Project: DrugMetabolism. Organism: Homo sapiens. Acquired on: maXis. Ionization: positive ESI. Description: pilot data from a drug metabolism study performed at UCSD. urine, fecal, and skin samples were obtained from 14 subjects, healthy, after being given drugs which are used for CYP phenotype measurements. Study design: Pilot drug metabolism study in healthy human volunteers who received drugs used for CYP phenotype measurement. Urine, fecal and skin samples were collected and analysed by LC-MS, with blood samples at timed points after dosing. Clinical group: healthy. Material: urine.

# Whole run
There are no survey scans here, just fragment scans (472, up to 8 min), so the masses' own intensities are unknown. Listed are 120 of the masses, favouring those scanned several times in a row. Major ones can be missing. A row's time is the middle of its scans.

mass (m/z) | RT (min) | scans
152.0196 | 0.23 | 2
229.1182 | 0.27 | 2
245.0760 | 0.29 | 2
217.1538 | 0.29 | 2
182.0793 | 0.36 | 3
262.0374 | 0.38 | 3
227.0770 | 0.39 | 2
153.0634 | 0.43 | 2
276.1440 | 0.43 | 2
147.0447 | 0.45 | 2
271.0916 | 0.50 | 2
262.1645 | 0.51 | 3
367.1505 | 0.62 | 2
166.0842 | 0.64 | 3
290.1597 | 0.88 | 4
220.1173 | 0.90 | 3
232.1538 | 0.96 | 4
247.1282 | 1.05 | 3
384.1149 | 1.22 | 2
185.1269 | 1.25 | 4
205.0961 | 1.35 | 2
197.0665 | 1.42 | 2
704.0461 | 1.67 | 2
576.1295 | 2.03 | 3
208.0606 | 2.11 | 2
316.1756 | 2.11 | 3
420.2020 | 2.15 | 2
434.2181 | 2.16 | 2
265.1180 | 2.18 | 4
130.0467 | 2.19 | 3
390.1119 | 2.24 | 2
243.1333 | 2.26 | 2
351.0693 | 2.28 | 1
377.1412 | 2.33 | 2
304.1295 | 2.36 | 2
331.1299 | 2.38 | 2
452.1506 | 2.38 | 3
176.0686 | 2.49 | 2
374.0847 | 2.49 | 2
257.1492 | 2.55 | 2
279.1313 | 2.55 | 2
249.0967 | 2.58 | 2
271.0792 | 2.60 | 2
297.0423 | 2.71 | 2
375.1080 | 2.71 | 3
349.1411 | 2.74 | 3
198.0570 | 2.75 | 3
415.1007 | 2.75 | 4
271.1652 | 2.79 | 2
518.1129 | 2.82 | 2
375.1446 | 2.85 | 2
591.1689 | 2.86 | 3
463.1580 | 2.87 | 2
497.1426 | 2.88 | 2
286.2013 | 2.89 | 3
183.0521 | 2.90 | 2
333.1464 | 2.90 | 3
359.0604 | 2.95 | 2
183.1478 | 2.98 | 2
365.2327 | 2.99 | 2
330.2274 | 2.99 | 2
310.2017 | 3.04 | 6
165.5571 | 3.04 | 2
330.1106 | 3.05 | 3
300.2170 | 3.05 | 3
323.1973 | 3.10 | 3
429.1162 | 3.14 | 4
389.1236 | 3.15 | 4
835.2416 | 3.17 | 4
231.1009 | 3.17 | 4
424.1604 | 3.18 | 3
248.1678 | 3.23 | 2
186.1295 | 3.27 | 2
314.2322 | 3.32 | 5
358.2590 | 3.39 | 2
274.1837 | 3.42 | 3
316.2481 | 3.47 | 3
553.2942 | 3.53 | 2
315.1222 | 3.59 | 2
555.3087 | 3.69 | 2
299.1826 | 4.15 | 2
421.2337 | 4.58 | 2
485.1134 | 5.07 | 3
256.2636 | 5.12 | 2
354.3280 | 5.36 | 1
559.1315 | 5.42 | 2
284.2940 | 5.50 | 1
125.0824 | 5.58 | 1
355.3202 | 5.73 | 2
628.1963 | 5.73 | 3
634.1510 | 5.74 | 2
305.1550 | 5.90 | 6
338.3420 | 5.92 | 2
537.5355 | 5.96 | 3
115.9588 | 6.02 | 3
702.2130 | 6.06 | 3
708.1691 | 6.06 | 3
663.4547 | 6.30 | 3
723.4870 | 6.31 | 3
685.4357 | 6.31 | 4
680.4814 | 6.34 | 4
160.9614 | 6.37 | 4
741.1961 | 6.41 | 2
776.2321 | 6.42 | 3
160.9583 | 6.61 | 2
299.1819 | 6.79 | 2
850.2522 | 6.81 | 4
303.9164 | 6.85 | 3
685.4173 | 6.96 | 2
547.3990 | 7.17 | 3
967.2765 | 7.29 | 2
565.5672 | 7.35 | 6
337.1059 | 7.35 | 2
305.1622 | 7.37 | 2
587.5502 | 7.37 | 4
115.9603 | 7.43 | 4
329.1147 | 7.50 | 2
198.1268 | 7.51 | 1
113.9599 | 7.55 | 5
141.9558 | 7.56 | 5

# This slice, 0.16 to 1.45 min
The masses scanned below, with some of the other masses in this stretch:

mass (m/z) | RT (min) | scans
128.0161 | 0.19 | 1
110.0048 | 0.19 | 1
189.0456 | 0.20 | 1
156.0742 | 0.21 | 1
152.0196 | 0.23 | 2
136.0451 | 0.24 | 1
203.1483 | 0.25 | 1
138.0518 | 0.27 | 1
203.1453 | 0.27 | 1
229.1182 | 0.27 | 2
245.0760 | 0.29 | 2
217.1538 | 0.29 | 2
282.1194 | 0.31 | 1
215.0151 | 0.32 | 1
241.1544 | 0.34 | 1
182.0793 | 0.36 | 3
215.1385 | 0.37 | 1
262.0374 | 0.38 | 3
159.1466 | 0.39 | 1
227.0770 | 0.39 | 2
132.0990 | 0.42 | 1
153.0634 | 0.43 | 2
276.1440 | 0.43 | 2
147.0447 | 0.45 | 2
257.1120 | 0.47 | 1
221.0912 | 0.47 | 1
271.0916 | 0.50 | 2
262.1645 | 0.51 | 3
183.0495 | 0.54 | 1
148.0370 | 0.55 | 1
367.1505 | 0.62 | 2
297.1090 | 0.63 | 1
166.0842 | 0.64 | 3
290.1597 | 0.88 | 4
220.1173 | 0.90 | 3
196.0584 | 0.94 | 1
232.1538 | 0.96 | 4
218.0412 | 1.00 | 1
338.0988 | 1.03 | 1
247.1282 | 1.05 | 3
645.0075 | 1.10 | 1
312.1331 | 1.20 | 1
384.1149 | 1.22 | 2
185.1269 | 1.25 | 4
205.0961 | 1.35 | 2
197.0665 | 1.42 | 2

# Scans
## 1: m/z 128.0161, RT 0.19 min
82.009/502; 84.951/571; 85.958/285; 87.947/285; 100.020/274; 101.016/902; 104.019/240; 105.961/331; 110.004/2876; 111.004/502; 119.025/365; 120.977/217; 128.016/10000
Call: The ion is C5H6NOS+. This scan alone may not settle the call.

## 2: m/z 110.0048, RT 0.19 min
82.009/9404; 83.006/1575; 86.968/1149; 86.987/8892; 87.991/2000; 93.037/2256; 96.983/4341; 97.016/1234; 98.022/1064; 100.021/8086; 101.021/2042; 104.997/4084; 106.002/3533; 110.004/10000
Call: Ion formula probably C5H4NS+. Another ion of the same compound would help confirm this. Much of the strong signal is not assigned to this ion.

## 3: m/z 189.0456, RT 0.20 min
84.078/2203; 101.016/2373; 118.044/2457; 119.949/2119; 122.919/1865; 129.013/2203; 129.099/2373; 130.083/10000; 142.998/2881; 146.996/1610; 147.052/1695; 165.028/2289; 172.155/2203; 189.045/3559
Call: Probably not a sample metabolite as such: magnesium adduct ion, MgC3H9N4O4+. This scan alone may not settle the call. Estimated probability 0.66.

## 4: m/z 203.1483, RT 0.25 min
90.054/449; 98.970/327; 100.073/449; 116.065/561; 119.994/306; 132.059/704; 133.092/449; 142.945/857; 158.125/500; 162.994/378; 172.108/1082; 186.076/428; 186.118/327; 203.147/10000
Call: Fragments with one fitting formula: 90.054 C3H8NO2+. No confident formula. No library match.

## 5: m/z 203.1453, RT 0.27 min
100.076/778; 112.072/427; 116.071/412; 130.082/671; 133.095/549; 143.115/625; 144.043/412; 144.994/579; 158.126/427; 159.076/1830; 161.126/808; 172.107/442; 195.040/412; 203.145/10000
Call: No confident formula. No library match.

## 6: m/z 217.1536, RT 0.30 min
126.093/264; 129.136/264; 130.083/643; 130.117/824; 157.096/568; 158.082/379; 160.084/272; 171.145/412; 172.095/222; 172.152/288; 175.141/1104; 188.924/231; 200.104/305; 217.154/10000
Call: Ion formula probably C10H21N2O3+.

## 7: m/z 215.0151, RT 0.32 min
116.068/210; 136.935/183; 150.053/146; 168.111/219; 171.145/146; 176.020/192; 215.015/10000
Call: Ion formula probably C6H8NaO7+. Another ion of the same compound would help confirm this.

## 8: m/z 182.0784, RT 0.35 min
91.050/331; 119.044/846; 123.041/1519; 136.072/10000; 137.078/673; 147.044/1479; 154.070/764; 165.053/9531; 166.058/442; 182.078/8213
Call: Ion formula probably C7H13NNaO3+. This scan alone may not settle the call. Estimated probability 0.81.
Peaks:
  m/z 123.041 C5H8NaO2+ (loss of C2H5NO)
  m/z 136.072 C6H11NNaO+ (loss of CH2O2)
  m/z 165.053 C7H10NaO3+ (loss of NH3)
  m/z 182.078 C7H13NNaO3+ precursor

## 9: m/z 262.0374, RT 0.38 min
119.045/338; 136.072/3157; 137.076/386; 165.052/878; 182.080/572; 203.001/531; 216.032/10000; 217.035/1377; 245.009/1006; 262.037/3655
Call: Likely tyrosine O-sulfate, NC(Cc1ccc(OS(=O)(=O)O)cc1)C(=O)O (C9H11NO6S, [M+H]+). Estimated probability 0.72.
Structure candidates for C9H11NO6S [M+H]+, most likely first:
  tyrosine O-sulfate, NC(Cc1ccc(OS(=O)(=O)O)cc1)C(=O)O, p=72%
  other, p=28%
Peaks:
  m/z 182.080 C9H12NO3+ (piece *Oc1ccc(CC(N)C(=O)O)cc1)
  m/z 203.001 C7H7O5S+ (loss of C2H5NO)
  m/z 216.032 C8H10NO4S+ (loss of CH2O2)
  m/z 245.009 C9H9O6S+ (loss of NH3)
  m/z 262.037 C9H12NO6S+ precursor

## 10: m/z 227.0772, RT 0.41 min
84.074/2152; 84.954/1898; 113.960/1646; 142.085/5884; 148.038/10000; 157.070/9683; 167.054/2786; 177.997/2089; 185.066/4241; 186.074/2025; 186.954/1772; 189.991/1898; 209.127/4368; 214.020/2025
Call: Ion formula probably C8H11N4O4+. Much of the strong signal is not assigned to this ion.

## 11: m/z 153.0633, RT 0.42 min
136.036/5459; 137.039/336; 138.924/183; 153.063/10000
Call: Ion formula probably C5H10N2NaO2+. This scan alone may not settle the call. Estimated probability 0.80.
Peaks:
  m/z 136.036 C5H7NNaO2+ (loss of NH3)
  m/z 153.063 C5H10N2NaO2+ precursor

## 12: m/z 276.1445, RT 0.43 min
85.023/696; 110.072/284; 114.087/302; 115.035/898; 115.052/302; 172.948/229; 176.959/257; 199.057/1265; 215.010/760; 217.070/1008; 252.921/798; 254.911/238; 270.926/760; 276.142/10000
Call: Ion formula probably C12H22NO6+. This scan alone may not settle the call.

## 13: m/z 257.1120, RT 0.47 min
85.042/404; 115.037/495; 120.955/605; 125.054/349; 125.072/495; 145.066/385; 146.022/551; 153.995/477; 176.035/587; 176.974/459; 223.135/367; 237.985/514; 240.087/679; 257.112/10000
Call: Ion formula probably C11H17N2O5+. This scan alone may not settle the call.

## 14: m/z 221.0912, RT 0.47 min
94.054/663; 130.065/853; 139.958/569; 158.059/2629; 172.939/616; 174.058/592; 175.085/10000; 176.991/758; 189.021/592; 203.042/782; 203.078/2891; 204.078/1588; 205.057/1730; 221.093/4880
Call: Ion formula probably C11H13N2O3+. Estimated probability 0.55.
Peaks:
  m/z 130.065 C9H8N+ (loss of C2H5NO3)
  m/z 158.059 C10H8NO+ (loss of CH5NO2)
  m/z 175.085 C10H11N2O+ (loss of CH2O2)
  m/z 221.093 C11H13N2O3+ precursor

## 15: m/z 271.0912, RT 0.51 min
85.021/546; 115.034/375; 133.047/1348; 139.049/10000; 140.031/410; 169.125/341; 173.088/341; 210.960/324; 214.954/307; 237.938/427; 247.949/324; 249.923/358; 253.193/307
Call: Likely formula C11H14N2O6 ([M+H]+, ion C11H15N2O6+). This scan alone may not settle the call. Estimated probability 0.80.
Structure candidates for C11H14N2O6 [M+H]+, most likely first:
  1 Beta-ribofuranosylpyridin-4-one 3-carboxamide, NC(=O)c1cn(C2OC(CO)C(O)C2O)ccc1=O, p=13%
  NC(=O)c1cccn(C2OC(CO)C(O)C2O)c1=O, p=5%
  other, p=82%
Peaks:
  m/z 139.049 C6H7N2O2+

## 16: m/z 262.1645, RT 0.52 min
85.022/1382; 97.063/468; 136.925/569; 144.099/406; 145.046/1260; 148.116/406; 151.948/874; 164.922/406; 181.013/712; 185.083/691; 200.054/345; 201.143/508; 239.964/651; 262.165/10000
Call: Ion formula probably C12H24NO5+. This scan alone may not settle the call.

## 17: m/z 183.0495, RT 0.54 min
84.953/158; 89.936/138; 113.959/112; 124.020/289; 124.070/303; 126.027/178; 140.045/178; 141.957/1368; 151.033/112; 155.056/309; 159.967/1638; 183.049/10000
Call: Ion formula probably C6H7N4O3+. This scan alone may not settle the call.

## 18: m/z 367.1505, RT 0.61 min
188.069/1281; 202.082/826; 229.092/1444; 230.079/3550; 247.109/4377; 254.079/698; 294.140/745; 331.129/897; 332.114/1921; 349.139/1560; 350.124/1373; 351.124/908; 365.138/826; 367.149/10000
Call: Tentatively Tryptophan 2-C-mannoside, NC(Cc1c(C2OC(CO)C(O)C(O)C2O)[nH]c2ccccc12)C(=O)O or a related isomer (C17H22N2O7, [M+H]+). Estimated probability 0.65.
Structure candidates for C17H22N2O7 [M+H]+, most likely first:
  Tryptophan 2-C-mannoside, NC(Cc1c(C2OC(CO)C(O)C(O)C2O)[nH]c2ccccc12)C(=O)O, p=39%
  O=C(O)C1Cc2c([nH]c3ccccc23)C(C(O)C(O)C(O)C(O)CO)N1, p=9%
  other, p=52%
Peaks:
  m/z 188.069 C11H10NO2+
  m/z 230.079 C13H12NO3+
  m/z 247.109 C13H15N2O3+
  m/z 254.079 C15H12NO3+
  m/z 331.129 C17H19N2O5+ (loss of 2 H2O)
  m/z 332.114 C17H18NO6+ (loss of H2O + NH3)
  m/z 349.139 C17H21N2O6+ (loss of H2O)
  m/z 350.124 C17H20NO7+ (loss of NH3)
  m/z 367.149 C17H23N2O7+ precursor

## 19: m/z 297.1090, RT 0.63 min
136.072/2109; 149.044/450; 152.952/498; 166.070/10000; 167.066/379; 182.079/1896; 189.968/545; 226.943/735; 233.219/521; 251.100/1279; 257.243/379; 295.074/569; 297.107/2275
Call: Formula candidates: C13H17N2O6+ 0.64. Top candidate: [M+H]+ of C13H16N2O6. Assuming C13H17N2O6+: peaks explained: 251.100 C12H15N2O4+, 182.079 C9H12NO3+, 166.070 C5H12NO5+, 149.044 C5H9O5+. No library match.

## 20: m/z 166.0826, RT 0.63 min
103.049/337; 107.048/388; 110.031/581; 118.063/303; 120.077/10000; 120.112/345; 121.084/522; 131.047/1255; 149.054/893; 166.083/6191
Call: Losses from the precursor: CH2O2 to 120.077. Fragments with one fitting formula: 121.084 C5H13O3+. Formula candidates: C4H12N3O4+ 0.17; C7H13NNaO2+ 0.12. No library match.

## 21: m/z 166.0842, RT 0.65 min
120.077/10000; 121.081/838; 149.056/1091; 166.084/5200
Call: Losses from the precursor: NH3 to 149.056, CH2O2 to 120.077. Formula candidates: C7H13NNaO2+ 0.09. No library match.

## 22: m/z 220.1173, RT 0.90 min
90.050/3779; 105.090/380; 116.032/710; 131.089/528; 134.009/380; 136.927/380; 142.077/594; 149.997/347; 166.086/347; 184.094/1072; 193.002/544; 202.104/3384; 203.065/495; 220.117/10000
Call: The ion is C9H18NO5+.

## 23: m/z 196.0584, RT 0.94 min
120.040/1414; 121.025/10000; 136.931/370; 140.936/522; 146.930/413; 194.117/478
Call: Ion formula probably C9H10NO4+. This scan alone may not settle the call. Much of the strong signal is not assigned to this ion.

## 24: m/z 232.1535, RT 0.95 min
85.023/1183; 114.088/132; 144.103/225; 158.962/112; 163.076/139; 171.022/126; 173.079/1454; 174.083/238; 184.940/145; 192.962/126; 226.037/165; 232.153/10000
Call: The ion is C11H22NO4+.

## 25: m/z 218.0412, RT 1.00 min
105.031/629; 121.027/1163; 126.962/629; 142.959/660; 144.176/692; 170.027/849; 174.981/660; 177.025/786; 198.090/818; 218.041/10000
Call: The ion is C9H9NNaO4+. Another ion of the same compound would help confirm this.

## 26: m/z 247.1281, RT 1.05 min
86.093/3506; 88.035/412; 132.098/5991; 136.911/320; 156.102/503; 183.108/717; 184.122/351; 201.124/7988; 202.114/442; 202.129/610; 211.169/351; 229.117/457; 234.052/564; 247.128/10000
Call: The ion is C10H19N2O5+. This scan alone may not settle the call.

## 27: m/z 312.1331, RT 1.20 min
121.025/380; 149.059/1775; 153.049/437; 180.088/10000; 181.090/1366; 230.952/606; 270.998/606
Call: Tentatively N2,N2-Dimethylguanosine, CN(C)c1nc2c(ncn2C2OC(CO)C(O)C2O)c(=O)[nH]1 or a related isomer (C12H17N5O5, [M+H]+). Estimated probability 0.55.
Structure candidates for C12H17N5O5 [M+H]+, most likely first:
  N2,N2-Dimethylguanosine, CN(C)c1nc2c(ncn2C2OC(CO)C(O)C2O)c(=O)[nH]1, p=48%
  other, p=52%
Peaks:
  m/z 149.059 C9H9O2+
  m/z 153.049 C3H9N2O5+
  m/z 180.088 C7H10N5O+

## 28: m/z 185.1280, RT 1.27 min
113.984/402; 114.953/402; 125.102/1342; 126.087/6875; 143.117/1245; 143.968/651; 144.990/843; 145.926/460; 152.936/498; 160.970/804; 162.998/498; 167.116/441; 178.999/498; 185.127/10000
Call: The ion is C9H17N2O2+. This scan alone may not settle the call.

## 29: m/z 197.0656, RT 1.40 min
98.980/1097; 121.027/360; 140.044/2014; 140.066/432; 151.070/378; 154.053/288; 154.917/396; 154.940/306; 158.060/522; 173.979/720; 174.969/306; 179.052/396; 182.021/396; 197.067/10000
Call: Ion formula probably C7H9N4O3+.

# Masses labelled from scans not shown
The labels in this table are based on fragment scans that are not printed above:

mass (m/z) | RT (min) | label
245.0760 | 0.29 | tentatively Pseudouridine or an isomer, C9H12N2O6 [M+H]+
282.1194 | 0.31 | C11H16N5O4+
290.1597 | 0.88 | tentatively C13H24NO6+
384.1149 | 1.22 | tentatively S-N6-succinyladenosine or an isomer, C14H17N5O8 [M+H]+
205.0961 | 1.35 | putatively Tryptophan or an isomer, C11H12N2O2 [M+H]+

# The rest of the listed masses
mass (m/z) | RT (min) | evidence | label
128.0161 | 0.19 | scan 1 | probably C5H6NOS+
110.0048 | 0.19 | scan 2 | tentatively C5H4NS+ (the spectrum may be mixed)
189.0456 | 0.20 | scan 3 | probably a magnesium adduct ion
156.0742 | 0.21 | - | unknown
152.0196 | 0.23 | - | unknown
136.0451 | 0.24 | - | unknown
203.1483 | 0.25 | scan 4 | unknown
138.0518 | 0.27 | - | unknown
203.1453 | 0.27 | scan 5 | unknown
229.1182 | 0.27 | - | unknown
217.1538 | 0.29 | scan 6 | tentatively C10H21N2O3+
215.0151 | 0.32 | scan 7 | tentatively C6H8NaO7+
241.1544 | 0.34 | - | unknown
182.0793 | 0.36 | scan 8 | tentatively C7H13NNaO3+
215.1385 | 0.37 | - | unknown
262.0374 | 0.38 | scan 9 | likely tyrosine O-sulfate, C9H11NO6S [M+H]+
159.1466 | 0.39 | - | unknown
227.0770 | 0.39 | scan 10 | tentatively C8H11N4O4+ (the spectrum may be mixed)
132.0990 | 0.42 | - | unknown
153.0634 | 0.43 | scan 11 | tentatively C5H10N2NaO2+
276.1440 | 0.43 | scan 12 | tentatively C12H22NO6+
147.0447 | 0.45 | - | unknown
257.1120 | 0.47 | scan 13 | tentatively C11H17N2O5+
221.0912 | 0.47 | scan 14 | tentatively C11H13N2O3+
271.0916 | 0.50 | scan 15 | probably C11H14N2O6 [M+H]+
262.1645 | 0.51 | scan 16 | tentatively C12H24NO5+
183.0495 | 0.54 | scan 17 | tentatively C6H7N4O3+
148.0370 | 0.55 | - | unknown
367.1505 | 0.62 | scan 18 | tentatively Tryptophan 2-C-mannoside or an isomer, C17H22N2O7 [M+H]+
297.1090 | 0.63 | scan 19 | unknown
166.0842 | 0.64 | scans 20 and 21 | unknown
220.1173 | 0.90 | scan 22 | probably C9H18NO5+
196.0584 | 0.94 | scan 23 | tentatively C9H10NO4+ (the spectrum may be mixed)
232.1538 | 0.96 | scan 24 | probably C11H22NO4+
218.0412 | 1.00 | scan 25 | probably C9H9NNaO4+
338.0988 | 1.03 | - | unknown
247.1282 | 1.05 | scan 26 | probably C10H19N2O5+
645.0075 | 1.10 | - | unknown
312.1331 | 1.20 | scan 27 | tentatively N2,N2-Dimethylguanosine or an isomer, C12H17N5O5 [M+H]+
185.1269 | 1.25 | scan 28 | probably C9H17N2O2+
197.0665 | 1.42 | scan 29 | tentatively C7H9N4O3+